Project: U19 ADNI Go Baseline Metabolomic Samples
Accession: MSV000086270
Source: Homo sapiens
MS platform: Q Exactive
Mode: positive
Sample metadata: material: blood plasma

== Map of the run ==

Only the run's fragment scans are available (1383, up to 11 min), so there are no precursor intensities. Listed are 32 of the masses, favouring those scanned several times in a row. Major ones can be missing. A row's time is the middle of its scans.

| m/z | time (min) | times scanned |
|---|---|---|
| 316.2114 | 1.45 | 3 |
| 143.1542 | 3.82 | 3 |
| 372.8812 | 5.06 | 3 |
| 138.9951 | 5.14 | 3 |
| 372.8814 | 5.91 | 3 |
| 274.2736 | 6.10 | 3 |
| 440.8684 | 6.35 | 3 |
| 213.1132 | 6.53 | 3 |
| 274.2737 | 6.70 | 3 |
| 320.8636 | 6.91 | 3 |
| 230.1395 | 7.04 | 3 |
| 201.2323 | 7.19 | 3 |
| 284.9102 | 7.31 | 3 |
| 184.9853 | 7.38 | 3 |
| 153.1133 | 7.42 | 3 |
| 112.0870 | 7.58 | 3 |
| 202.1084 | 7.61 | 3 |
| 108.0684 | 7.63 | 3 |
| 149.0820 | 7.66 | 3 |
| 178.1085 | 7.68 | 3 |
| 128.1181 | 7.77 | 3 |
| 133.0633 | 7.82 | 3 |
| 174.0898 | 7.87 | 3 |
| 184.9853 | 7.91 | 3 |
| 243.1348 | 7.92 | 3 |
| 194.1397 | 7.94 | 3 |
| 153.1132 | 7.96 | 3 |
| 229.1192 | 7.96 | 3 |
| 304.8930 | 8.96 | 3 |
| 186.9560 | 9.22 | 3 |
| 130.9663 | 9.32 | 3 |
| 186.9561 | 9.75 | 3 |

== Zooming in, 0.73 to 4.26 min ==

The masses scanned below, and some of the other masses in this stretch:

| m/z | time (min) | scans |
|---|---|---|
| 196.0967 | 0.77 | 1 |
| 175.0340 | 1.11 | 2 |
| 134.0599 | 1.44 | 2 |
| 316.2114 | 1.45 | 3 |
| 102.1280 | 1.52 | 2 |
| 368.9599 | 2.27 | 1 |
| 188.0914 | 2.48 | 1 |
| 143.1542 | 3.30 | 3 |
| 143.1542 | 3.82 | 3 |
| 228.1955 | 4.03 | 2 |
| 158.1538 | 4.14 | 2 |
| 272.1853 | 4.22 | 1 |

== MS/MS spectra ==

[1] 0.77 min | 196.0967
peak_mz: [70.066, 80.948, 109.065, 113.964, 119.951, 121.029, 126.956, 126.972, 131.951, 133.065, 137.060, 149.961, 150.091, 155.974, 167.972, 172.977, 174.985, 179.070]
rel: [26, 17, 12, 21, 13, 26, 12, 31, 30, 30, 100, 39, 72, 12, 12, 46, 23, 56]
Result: C10H14NO3+; most likely C10H13NO3 as [M+H]+. No structure assigned. (p = 0.79).
Chance of each structure for C10H13NO3 [M+H]+:
  2-amino-3-(4-methoxyphenyl)propanoic acid, COc1ccc(CC(N)C(=O)O)cc1, p=0.14
  something else, p=0.86
Peak assignments:
  m/z 179.070 C10H11O3+ loss of NH3
  m/z 150.091 C9H12NO+ loss of CH2O2
  m/z 137.060 C8H9O2+ loss of C2H5NO
  m/z 133.065 C9H9O+ loss of CH5NO2
  m/z 121.029 C7H5O2+ loss of C3H9NO
  m/z 109.065 C7H9O+ loss of C3H5NO2
  m/z 70.066 C4H8N+

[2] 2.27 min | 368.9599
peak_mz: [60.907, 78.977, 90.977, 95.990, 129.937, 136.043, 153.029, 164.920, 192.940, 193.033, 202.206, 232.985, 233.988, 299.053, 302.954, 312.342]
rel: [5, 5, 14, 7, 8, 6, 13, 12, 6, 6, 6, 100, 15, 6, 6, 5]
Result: Reads as inorganic or metal-containing ion. (p = 0.80)

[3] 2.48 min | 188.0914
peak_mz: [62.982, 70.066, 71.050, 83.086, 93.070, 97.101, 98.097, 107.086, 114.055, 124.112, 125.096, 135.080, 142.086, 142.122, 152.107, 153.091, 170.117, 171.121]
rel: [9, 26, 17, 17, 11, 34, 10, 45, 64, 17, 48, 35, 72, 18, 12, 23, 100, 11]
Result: Ion formula probably C8H14NO4+.

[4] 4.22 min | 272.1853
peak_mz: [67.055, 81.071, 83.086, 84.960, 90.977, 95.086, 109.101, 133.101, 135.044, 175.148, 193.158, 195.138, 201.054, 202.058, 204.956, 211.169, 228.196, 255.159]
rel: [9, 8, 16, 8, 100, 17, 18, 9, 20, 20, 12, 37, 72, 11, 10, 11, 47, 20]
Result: Composition C14H26NO4+; not identified further. (p = 0.99).
Peak assignments:
  m/z 255.159 C14H23O4+ loss of NH3
  m/z 228.196 C13H26NO2+ loss of CO2
  m/z 211.169 C13H23O2+ loss of CH3NO2
  m/z 195.138 C12H19O2+ loss of C2H7NO2
  m/z 193.158 C13H21O+ loss of CH5NO3
  m/z 175.148 C13H19+
  m/z 135.044 C8H7O2+
  m/z 133.101 C10H13+
  m/z 109.101 C8H13+
  m/z 95.086 C7H11+
  m/z 83.086 C6H11+
  m/z 81.071 C6H9+
  m/z 67.055 C5H7+

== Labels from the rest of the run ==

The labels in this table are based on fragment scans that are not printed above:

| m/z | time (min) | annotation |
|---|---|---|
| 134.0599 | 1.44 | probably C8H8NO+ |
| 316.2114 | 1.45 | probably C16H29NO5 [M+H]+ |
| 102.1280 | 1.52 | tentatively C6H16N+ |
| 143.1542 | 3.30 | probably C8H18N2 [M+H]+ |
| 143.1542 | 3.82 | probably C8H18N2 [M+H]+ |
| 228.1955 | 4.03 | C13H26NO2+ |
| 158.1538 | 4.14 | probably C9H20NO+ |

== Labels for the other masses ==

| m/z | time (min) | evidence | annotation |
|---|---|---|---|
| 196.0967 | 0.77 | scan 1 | probably C10H13NO3 [M+H]+ |
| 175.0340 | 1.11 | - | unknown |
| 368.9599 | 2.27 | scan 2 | probably an inorganic or metal-containing ion |
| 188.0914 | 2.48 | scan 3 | tentatively C8H14NO4+ |
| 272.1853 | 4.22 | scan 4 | C14H26NO4+ |